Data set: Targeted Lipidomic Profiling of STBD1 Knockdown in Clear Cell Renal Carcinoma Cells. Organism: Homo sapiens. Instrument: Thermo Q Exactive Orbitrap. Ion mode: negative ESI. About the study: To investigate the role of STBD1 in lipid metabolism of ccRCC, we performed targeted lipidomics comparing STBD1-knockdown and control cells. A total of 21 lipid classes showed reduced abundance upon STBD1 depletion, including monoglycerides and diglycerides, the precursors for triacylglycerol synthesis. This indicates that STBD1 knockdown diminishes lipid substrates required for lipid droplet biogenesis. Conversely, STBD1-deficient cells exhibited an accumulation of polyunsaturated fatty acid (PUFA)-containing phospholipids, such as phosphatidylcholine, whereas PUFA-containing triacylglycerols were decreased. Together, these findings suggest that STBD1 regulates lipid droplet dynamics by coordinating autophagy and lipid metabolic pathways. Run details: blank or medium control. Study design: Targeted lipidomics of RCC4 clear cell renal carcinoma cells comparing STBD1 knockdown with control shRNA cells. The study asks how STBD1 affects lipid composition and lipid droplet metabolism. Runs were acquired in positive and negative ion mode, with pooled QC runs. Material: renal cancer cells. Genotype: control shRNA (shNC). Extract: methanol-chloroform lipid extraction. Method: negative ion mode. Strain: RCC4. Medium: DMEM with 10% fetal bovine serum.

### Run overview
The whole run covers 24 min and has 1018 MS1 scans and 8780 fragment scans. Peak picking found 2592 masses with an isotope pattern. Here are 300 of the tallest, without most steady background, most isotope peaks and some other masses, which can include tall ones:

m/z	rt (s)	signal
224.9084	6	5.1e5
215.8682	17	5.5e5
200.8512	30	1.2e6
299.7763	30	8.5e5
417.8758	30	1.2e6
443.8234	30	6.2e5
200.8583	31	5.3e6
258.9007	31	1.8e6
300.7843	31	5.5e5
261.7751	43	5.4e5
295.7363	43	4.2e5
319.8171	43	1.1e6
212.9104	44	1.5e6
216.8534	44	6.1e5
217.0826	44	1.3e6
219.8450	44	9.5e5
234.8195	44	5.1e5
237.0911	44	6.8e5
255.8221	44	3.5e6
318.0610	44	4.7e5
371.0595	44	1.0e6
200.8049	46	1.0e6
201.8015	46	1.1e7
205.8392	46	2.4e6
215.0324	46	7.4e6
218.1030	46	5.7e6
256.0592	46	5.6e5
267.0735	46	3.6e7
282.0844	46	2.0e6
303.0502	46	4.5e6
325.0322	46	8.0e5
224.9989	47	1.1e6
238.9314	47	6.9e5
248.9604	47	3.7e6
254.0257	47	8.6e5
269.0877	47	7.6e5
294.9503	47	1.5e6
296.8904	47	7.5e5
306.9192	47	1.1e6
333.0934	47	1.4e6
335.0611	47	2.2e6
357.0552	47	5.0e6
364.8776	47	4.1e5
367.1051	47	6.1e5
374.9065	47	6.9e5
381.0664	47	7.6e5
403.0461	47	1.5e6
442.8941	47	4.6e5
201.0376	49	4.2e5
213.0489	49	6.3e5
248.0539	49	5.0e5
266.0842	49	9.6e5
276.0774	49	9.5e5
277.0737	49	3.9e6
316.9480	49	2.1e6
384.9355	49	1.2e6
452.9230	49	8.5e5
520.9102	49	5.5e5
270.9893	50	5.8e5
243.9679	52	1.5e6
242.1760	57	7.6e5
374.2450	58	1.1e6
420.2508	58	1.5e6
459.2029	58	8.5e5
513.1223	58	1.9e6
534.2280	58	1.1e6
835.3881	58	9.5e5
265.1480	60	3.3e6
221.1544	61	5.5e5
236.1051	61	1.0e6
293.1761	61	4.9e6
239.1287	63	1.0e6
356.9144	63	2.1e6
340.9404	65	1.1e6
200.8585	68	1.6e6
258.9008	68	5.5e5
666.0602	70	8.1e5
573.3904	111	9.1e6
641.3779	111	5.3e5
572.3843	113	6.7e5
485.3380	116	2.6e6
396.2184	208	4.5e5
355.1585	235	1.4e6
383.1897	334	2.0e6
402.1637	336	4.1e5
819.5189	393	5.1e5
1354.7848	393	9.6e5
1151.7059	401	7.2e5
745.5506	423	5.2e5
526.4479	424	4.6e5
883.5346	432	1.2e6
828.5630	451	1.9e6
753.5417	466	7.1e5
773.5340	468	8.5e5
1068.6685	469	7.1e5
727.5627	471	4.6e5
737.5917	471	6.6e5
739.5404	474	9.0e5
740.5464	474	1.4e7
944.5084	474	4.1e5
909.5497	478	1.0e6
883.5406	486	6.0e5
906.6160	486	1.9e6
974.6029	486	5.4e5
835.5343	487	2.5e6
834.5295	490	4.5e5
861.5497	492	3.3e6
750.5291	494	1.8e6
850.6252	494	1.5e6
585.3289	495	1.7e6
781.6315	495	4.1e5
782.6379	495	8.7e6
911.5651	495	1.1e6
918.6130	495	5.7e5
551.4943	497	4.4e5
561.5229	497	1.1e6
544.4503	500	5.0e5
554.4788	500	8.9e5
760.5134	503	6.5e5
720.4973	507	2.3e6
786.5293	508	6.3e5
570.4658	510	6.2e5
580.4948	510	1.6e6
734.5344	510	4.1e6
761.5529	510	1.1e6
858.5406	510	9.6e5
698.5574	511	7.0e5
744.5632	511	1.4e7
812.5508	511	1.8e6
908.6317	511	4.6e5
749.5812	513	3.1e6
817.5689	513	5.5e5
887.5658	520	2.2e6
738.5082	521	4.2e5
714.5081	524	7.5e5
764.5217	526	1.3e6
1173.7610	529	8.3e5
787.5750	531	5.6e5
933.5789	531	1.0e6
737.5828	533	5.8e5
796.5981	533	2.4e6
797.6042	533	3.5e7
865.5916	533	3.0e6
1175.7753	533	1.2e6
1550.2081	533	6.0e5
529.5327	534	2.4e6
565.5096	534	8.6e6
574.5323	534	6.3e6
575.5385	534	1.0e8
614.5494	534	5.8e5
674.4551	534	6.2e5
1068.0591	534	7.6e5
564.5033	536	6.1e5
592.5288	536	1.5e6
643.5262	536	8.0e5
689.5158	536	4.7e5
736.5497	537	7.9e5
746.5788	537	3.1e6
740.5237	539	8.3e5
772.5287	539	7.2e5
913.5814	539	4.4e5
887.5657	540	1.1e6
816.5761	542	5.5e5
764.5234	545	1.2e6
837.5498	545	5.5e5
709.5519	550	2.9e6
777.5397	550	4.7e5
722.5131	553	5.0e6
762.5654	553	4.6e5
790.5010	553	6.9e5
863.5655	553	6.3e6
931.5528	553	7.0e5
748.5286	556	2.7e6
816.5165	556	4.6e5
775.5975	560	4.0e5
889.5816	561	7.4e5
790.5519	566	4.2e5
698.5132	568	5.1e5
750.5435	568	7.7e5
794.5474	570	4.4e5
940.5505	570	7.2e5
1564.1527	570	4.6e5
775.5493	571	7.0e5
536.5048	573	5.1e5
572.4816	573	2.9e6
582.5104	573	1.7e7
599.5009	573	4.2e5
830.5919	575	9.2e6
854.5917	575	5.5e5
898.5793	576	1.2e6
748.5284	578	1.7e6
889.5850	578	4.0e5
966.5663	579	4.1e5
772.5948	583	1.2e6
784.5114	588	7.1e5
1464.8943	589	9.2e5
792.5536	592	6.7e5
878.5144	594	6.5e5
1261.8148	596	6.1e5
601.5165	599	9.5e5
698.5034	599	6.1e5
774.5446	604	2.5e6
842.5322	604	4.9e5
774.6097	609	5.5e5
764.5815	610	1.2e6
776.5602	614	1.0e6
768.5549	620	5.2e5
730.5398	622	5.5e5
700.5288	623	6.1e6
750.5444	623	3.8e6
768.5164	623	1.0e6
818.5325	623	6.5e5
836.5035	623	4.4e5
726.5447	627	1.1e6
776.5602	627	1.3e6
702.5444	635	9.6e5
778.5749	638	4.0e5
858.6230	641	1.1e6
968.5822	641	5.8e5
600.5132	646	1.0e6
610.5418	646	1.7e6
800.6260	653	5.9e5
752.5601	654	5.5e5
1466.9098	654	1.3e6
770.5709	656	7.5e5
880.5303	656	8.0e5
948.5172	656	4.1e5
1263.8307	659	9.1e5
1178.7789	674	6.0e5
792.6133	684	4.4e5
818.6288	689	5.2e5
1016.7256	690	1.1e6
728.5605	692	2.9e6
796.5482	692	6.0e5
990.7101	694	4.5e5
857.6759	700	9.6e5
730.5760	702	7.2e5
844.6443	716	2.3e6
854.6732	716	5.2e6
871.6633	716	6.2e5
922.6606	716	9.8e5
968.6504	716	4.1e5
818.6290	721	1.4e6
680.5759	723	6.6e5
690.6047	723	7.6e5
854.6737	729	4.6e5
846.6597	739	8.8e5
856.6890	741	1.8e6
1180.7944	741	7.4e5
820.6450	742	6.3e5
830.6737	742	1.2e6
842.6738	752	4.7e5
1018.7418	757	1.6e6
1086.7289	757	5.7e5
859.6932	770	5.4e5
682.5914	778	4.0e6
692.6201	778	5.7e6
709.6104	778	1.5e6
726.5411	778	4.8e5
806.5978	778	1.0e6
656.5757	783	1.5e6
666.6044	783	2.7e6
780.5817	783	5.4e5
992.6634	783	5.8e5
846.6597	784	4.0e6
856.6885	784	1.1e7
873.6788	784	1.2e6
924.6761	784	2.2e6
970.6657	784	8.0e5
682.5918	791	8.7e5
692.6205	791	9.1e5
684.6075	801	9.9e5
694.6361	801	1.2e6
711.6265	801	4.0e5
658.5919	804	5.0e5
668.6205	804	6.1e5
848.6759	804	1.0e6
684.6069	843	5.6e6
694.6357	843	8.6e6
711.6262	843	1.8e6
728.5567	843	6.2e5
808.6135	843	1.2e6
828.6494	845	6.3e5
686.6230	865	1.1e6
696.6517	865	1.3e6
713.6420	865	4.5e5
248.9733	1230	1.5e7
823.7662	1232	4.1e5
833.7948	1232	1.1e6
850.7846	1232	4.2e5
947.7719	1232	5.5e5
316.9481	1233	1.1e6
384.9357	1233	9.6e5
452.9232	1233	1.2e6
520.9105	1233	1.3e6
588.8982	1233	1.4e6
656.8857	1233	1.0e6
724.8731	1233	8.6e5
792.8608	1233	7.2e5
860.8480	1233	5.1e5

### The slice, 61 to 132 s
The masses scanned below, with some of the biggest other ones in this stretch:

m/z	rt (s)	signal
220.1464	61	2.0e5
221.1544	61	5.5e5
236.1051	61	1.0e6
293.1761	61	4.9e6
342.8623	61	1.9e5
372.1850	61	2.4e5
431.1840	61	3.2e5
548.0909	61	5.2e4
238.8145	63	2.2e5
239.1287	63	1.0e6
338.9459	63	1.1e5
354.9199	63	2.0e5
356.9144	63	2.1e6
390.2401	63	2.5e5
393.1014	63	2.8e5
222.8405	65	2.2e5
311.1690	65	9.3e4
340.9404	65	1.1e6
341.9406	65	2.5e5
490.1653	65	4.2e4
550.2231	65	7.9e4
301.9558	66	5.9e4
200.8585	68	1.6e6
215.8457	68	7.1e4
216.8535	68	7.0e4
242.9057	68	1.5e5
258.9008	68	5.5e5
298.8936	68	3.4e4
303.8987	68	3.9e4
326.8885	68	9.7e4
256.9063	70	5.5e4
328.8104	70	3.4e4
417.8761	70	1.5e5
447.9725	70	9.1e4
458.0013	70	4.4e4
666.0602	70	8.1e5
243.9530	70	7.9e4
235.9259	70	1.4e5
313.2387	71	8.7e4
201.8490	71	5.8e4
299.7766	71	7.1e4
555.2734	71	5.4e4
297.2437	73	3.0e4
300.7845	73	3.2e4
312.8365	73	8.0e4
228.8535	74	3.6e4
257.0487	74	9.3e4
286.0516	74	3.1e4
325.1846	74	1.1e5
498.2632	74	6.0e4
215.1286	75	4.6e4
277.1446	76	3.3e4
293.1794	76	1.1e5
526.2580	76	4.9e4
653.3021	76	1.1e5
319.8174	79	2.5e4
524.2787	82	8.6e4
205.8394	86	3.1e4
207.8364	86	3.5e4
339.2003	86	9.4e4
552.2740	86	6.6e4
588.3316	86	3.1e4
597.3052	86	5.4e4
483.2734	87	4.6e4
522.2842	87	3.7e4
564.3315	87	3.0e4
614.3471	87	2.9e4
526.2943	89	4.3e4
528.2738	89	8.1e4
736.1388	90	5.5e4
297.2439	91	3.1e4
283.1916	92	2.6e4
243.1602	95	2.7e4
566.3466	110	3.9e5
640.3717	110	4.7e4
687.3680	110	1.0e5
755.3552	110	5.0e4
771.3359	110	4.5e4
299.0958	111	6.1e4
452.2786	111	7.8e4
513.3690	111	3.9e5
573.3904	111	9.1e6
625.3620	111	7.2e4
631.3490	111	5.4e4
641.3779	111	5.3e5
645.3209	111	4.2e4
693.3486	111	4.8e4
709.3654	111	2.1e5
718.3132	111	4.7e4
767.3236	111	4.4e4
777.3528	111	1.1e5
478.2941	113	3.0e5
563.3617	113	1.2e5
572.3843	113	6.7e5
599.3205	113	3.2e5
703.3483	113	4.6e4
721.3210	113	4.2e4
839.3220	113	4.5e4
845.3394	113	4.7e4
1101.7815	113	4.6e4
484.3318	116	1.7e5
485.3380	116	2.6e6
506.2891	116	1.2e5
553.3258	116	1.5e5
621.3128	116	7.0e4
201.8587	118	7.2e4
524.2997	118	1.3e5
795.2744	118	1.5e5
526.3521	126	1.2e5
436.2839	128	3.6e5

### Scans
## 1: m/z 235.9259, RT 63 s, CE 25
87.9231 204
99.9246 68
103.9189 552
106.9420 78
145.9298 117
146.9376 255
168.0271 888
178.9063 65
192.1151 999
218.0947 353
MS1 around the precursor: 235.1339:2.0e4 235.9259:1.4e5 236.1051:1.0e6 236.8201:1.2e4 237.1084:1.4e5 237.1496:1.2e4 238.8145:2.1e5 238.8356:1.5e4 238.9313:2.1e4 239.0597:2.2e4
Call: Reads as inorganic or metal-containing ion. A better scan would help confirm this. The spectrum may be mixed.

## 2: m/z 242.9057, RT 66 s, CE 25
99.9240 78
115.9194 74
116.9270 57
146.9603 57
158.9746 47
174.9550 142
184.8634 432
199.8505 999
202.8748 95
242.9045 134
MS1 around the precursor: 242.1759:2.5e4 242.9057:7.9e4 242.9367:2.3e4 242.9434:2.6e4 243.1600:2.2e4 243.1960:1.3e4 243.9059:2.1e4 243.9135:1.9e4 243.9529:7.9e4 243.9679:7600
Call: Reads as inorganic or metal-containing ion. The spectrum may be mixed.

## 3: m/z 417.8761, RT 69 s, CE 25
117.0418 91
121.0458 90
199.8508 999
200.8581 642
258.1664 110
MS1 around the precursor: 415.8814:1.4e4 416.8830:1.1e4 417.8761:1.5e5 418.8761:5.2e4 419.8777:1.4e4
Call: Reads as inorganic or metal-containing ion.

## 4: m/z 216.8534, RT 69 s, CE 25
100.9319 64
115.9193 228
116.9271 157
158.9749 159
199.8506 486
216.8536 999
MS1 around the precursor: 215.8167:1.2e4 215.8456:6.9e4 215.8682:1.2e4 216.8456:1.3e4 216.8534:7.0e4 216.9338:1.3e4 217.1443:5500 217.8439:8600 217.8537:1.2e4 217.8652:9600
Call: Reads as inorganic or metal-containing ion.

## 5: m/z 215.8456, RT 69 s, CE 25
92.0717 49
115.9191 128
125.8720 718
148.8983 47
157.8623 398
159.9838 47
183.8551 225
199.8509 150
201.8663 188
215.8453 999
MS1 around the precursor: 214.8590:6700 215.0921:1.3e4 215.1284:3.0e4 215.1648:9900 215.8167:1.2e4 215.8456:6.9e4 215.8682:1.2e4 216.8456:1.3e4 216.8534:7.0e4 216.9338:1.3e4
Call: Reads as inorganic or metal-containing ion.

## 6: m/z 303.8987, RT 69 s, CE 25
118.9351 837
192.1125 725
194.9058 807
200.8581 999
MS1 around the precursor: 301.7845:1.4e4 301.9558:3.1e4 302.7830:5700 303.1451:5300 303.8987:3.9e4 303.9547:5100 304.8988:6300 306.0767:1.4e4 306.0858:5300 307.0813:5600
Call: Reads as inorganic or metal-containing ion.

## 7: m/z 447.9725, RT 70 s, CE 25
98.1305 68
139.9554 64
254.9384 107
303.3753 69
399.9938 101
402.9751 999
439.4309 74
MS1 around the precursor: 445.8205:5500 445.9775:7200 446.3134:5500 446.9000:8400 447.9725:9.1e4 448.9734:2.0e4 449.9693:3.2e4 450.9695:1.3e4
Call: Reads as inorganic or metal-containing ion.

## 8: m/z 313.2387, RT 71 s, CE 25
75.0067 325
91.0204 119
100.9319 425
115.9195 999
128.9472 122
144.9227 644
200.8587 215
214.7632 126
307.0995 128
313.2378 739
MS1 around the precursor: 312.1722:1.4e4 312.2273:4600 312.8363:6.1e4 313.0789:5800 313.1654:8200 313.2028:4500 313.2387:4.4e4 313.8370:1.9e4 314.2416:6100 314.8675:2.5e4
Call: Best ion formula, uncertain: C18H33O4-. A better scan would help confirm this. Some main peaks are unassigned, so the spectrum may be mixed. The spectrum may be mixed.

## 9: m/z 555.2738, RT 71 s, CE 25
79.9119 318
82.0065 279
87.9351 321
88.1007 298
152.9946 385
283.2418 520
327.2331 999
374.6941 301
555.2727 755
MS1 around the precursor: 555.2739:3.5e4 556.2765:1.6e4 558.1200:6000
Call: The ion is C28H44O9P-. A better scan would help confirm this.

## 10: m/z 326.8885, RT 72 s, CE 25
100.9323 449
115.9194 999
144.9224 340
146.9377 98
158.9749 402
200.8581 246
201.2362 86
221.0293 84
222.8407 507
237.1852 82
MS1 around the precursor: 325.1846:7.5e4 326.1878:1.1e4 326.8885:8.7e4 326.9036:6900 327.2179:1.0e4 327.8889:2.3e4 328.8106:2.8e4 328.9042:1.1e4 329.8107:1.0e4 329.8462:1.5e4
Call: Reads as inorganic or metal-containing ion.

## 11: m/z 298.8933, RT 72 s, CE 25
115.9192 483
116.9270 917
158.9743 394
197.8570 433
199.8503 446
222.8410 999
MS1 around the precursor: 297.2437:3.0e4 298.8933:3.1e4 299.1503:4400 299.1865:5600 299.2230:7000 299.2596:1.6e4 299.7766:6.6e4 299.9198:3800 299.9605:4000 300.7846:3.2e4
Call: Reads as inorganic or metal-containing ion. The spectrum may be mixed.

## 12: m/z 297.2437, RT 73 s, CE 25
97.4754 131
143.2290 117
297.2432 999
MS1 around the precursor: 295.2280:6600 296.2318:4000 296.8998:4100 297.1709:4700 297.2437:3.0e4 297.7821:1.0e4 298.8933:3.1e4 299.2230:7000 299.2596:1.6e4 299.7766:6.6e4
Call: The ion is C18H33O3-. A better scan would help confirm this.

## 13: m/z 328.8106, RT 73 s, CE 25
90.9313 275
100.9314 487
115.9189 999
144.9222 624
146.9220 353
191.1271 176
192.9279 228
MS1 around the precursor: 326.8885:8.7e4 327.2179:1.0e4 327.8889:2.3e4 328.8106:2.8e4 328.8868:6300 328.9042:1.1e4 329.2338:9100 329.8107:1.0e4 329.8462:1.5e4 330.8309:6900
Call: Reads as inorganic or metal-containing ion.

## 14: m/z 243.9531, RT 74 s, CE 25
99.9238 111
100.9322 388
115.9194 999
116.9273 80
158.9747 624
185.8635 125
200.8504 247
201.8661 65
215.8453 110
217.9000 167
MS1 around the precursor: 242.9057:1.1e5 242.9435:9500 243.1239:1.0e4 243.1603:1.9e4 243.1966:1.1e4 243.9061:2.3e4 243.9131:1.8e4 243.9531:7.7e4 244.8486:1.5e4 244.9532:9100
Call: Reads as inorganic or metal-containing ion.

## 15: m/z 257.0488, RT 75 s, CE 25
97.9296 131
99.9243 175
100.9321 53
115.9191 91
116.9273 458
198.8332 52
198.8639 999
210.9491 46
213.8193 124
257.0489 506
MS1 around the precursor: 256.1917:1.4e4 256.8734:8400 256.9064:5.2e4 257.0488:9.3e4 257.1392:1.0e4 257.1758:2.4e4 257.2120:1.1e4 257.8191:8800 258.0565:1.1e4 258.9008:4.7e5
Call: Reads as inorganic or metal-containing ion. The spectrum may be mixed.

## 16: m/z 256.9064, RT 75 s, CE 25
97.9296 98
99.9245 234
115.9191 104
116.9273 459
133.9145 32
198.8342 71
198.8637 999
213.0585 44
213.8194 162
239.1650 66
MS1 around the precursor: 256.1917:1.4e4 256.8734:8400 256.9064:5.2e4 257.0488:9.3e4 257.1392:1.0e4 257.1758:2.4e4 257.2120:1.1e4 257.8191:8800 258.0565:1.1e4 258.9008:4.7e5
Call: Reads as inorganic or metal-containing ion. The spectrum may be mixed.

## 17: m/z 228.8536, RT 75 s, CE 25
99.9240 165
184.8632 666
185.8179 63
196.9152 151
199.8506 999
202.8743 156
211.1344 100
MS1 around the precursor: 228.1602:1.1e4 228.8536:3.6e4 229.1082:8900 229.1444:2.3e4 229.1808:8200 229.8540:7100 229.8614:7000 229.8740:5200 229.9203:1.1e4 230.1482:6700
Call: Reads as inorganic or metal-containing ion. The spectrum may be mixed.

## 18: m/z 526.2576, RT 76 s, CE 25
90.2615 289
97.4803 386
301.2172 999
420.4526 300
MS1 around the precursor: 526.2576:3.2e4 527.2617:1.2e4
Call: Best ion formula, uncertain: C26H41NO8P-.
Annotated peaks: 301.2172 C20H29O2-

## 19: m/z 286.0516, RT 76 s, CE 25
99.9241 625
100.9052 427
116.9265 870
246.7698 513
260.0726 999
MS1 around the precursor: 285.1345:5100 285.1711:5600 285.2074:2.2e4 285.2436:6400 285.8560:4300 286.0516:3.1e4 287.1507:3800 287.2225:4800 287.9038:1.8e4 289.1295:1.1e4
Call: Reads as inorganic or metal-containing ion.

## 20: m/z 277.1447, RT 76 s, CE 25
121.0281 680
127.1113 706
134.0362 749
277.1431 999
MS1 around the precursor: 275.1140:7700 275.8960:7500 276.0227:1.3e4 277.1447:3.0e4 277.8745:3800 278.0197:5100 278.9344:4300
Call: The ion is C16H21O4-. A better scan would help confirm this.

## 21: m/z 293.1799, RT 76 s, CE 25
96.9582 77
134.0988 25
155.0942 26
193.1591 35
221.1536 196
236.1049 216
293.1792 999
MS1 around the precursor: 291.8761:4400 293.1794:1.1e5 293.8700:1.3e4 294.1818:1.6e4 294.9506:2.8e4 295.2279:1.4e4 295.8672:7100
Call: [M-H]- of C14H30O4S; a weak lead is Myristyl sulfate, CCCCCCCCCCCCCCOS(=O)(=O)O or something close to it.

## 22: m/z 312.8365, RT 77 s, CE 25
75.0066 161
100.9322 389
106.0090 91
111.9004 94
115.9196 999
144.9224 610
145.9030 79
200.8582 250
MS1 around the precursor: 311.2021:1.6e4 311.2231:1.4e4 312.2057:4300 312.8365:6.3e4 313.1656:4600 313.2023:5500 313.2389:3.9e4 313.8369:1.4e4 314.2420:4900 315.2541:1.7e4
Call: Reads as inorganic or metal-containing ion.

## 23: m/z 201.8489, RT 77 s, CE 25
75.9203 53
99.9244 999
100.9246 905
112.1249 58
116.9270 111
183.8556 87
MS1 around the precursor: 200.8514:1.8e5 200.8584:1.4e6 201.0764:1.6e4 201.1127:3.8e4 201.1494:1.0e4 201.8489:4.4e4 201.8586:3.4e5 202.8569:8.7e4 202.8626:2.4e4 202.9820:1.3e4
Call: Reads as inorganic or metal-containing ion. The spectrum may be mixed.

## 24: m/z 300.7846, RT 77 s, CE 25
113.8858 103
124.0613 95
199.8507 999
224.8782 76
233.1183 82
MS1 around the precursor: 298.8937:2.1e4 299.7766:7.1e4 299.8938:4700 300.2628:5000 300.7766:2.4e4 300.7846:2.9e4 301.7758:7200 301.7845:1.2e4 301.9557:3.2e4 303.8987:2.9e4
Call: Reads as inorganic or metal-containing ion.

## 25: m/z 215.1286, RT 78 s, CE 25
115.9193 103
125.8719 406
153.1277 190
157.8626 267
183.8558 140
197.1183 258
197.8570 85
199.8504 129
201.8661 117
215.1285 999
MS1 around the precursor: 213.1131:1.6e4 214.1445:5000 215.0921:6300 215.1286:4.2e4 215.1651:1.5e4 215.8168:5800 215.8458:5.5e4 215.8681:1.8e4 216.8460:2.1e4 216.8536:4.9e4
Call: C11H19O4-; most likely C11H20O4 as [M-H]-. No structure assigned.

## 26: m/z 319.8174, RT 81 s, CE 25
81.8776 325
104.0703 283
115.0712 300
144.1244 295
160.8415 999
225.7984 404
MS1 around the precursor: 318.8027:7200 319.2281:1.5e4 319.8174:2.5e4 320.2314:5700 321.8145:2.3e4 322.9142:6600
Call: Reads as inorganic or metal-containing ion. A better scan would help confirm this.

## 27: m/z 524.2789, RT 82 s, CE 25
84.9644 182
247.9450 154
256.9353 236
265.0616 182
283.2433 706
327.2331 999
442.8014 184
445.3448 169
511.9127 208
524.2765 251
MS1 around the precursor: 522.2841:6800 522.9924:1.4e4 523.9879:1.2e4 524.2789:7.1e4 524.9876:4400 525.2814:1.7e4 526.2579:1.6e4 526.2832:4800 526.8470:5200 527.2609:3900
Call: C27H43NO7P-; most likely C27H44NO7P as [M-H]-. No structure assigned. A better scan would help confirm this.
Annotated peaks: 524.2765 precursor; 327.2331 C22H31O2- (C5H12NO5P lost); 283.2433 C21H31-

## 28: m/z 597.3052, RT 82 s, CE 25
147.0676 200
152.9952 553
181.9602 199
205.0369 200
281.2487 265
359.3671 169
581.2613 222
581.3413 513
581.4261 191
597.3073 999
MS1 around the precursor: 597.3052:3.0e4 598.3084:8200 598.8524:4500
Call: Best ion formula, uncertain: C27H50O12P-. A better scan would help confirm this.

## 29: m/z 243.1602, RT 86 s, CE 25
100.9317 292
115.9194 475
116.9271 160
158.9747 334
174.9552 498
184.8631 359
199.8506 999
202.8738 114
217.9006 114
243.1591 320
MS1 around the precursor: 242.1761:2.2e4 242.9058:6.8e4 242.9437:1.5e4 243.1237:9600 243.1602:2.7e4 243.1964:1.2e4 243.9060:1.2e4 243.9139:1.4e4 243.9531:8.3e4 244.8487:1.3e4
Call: Reads as inorganic or metal-containing ion. The spectrum may be mixed.

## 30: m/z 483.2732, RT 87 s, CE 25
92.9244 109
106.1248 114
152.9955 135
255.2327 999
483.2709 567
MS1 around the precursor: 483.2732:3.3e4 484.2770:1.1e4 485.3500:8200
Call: Likely the lipid LPG 16:0 (C22H45O9P, [M-H]-).
Annotated peaks: 483.2709 precursor; 255.2327 C16H31O2-; 152.9955 C3H6O5P-

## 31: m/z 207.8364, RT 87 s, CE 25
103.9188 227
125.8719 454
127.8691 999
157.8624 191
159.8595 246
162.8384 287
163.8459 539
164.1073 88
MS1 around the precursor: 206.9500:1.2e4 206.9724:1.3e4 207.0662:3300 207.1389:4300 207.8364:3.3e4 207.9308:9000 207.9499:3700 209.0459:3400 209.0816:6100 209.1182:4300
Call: Reads as inorganic or metal-containing ion.

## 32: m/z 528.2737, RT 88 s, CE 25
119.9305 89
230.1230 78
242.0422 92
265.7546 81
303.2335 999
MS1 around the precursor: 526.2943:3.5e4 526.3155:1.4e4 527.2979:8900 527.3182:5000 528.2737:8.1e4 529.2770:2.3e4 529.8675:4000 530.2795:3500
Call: C26H43NO8P-; most likely C26H44NO8P as [M-H]-. No structure assigned. Likely class: Glycerophospholipids. A better scan would help confirm this.
Annotated peaks: 303.2335 C20H31O2-
Chance of each structure for C26H44NO8P [M-H]-: CCCCCC=CCC=CCC=CCC=CCCCC(=O)OC(COC=O)COP(=O)(O)OCCN (in silico): 9%; CCCCCC=CCC=CCC=CCC=CCCCC(=O)OCC(COP(=O)(O)OCCN)OC=O (in silico): 4%; something else: 87%

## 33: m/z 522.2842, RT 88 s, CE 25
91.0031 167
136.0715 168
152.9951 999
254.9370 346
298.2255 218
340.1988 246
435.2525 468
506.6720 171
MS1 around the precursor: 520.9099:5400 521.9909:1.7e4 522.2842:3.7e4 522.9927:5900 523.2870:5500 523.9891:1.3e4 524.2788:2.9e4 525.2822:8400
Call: The ion is C24H45NO9P-.
Annotated peaks: 435.2525 C21H40O7P- (C3H5NO2 lost); 152.9951 C3H6O5P-; 91.0031 C2H3O4-

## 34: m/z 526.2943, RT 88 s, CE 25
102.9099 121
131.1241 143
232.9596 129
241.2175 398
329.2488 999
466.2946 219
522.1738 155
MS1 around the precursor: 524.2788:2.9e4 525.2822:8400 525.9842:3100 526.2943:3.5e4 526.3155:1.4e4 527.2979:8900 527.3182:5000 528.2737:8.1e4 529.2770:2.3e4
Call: Best ion formula, uncertain: C27H45NO7P-.
Annotated peaks: 329.2488 C22H33O2- (C5H12NO5P lost); 241.2175 C15H29O2-

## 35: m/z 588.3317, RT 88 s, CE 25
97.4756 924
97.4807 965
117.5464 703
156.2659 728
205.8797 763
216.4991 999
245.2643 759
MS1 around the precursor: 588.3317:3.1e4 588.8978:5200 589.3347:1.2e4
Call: Best ion formula, uncertain: C29H51NO9P-. A better scan would help confirm this. Some main peaks are unassigned, so the spectrum may be mixed.

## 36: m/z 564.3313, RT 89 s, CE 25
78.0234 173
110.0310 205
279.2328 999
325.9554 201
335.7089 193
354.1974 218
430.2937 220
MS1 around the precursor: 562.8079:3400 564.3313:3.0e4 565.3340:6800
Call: Tentatively the lipid LPC 18:2 (C26H50NO7P, [M+HCOO]-).
Annotated peaks: 430.2937 C19H45NO7P- (C8H6O2 lost); 354.1974 C19H31O4P-•; 279.2328 C18H31O2-

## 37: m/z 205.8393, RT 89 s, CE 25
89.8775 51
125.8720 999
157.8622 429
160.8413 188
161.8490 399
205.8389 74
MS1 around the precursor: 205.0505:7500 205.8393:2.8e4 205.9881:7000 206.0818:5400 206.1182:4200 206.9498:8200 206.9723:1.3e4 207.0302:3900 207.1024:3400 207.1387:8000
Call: Reads as inorganic or metal-containing ion.

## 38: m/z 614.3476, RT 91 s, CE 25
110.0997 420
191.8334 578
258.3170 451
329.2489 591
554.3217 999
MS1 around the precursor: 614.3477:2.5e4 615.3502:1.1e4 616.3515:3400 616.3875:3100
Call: Lipid: LPC 22:5 (C30H52NO7P, [M+HCOO]-).
Annotated peaks: 329.2489 C22H33O2-

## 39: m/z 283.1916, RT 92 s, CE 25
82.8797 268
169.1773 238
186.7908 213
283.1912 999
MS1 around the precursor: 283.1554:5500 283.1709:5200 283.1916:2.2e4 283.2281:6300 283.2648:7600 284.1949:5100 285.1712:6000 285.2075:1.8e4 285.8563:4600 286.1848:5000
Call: Best ion formula, uncertain: C16H27O4-. The spectrum may be mixed.

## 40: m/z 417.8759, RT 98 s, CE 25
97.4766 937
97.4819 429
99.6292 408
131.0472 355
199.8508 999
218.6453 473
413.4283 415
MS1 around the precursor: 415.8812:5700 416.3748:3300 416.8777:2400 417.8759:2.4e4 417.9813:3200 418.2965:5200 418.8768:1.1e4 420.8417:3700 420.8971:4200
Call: Reads as inorganic or metal-containing ion. A better scan would help confirm this.

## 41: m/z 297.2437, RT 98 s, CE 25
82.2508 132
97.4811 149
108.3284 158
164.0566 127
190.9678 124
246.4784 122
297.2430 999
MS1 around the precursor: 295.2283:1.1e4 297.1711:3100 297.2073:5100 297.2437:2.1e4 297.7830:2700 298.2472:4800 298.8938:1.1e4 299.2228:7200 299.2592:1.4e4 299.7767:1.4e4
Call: Best ion formula, uncertain: C18H33O3-. A better scan would help confirm this.

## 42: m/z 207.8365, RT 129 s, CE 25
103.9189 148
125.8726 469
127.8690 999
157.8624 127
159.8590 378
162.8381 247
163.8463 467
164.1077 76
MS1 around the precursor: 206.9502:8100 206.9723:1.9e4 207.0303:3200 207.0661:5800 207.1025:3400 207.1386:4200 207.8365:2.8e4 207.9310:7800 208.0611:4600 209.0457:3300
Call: Reads as inorganic or metal-containing ion.

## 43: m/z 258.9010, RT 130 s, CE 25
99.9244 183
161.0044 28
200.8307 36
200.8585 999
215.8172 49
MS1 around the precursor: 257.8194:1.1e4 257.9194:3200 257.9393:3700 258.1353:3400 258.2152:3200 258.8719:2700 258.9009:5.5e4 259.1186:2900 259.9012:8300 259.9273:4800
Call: Reads as inorganic or metal-containing ion. A better scan would help confirm this.

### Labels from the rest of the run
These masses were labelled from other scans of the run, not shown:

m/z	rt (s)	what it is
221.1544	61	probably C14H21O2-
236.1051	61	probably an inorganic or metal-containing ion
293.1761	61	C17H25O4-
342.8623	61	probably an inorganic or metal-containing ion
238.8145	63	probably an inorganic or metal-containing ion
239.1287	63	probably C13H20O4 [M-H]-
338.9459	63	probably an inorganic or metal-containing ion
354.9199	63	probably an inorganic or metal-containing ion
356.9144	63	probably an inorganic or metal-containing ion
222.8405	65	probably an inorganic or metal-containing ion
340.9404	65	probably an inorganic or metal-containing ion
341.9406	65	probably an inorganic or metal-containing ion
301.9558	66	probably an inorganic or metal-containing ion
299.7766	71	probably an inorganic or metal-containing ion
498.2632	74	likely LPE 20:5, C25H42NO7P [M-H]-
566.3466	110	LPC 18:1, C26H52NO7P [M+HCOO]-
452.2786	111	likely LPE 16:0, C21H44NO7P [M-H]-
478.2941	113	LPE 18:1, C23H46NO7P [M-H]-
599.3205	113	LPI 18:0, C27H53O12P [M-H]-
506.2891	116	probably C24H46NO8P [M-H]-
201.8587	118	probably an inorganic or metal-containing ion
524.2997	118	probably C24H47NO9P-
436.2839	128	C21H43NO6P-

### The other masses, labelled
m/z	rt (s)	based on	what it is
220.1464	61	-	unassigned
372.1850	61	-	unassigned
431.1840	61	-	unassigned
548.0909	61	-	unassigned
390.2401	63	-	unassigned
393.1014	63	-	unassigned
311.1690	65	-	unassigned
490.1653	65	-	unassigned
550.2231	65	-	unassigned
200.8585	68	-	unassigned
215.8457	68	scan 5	probably an inorganic or metal-containing ion
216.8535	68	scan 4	probably an inorganic or metal-containing ion
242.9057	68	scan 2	probably an inorganic or metal-containing ion
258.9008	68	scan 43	probably an inorganic or metal-containing ion
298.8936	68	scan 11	probably an inorganic or metal-containing ion
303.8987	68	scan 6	probably an inorganic or metal-containing ion
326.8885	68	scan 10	probably an inorganic or metal-containing ion
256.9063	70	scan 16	probably an inorganic or metal-containing ion
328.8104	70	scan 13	probably an inorganic or metal-containing ion
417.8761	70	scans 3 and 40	probably an inorganic or metal-containing ion
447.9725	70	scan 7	probably an inorganic or metal-containing ion
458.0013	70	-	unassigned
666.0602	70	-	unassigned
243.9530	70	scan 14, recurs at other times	probably an inorganic or metal-containing ion (perhaps background, or a peak's tail)
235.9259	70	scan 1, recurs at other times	probably an inorganic or metal-containing ion (perhaps background, or a peak's tail)
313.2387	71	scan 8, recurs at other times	tentatively C18H33O4- (the spectrum may be mixed) (perhaps background, or a peak's tail)
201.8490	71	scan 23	probably an inorganic or metal-containing ion
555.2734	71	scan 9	probably C28H44O9P-
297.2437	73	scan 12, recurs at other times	probably C18H33O3- (perhaps background, or a peak's tail)
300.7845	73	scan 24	probably an inorganic or metal-containing ion
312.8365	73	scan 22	probably an inorganic or metal-containing ion
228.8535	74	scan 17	probably an inorganic or metal-containing ion
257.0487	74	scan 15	probably an inorganic or metal-containing ion
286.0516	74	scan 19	probably an inorganic or metal-containing ion
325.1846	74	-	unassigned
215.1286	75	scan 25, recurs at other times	probably C11H20O4 [M-H]- (perhaps background, or a peak's tail)
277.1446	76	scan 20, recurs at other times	probably C16H21O4- (perhaps background, or a peak's tail)
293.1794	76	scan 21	tentatively Myristyl sulfate or an isomer, C14H30O4S [M-H]-, usually a lab contaminant
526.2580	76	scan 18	tentatively C26H41NO8P-
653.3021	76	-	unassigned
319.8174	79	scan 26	probably an inorganic or metal-containing ion
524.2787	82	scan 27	probably C27H44NO7P [M-H]-
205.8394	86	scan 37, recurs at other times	probably an inorganic or metal-containing ion (perhaps background, or a peak's tail)
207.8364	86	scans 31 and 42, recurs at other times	probably an inorganic or metal-containing ion (perhaps background, or a peak's tail)
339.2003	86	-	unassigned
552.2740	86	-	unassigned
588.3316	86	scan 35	tentatively C29H51NO9P- (the spectrum may be mixed)
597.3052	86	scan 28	tentatively C27H50O12P-
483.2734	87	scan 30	likely LPG 16:0, C22H45O9P [M-H]-
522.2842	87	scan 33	C24H45NO9P-
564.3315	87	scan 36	tentatively LPC 18:2, C26H50NO7P [M+HCOO]-
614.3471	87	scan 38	LPC 22:5, C30H52NO7P [M+HCOO]-
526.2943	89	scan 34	tentatively C27H45NO7P-
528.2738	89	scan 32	probably C26H44NO8P [M-H]-
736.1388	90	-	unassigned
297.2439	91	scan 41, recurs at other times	tentatively C18H33O3- (perhaps background, or a peak's tail)
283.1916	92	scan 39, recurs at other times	tentatively C16H27O4- (the spectrum may be mixed) (perhaps background, or a peak's tail)
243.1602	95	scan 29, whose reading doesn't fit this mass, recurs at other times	unassigned (perhaps background, or a peak's tail)
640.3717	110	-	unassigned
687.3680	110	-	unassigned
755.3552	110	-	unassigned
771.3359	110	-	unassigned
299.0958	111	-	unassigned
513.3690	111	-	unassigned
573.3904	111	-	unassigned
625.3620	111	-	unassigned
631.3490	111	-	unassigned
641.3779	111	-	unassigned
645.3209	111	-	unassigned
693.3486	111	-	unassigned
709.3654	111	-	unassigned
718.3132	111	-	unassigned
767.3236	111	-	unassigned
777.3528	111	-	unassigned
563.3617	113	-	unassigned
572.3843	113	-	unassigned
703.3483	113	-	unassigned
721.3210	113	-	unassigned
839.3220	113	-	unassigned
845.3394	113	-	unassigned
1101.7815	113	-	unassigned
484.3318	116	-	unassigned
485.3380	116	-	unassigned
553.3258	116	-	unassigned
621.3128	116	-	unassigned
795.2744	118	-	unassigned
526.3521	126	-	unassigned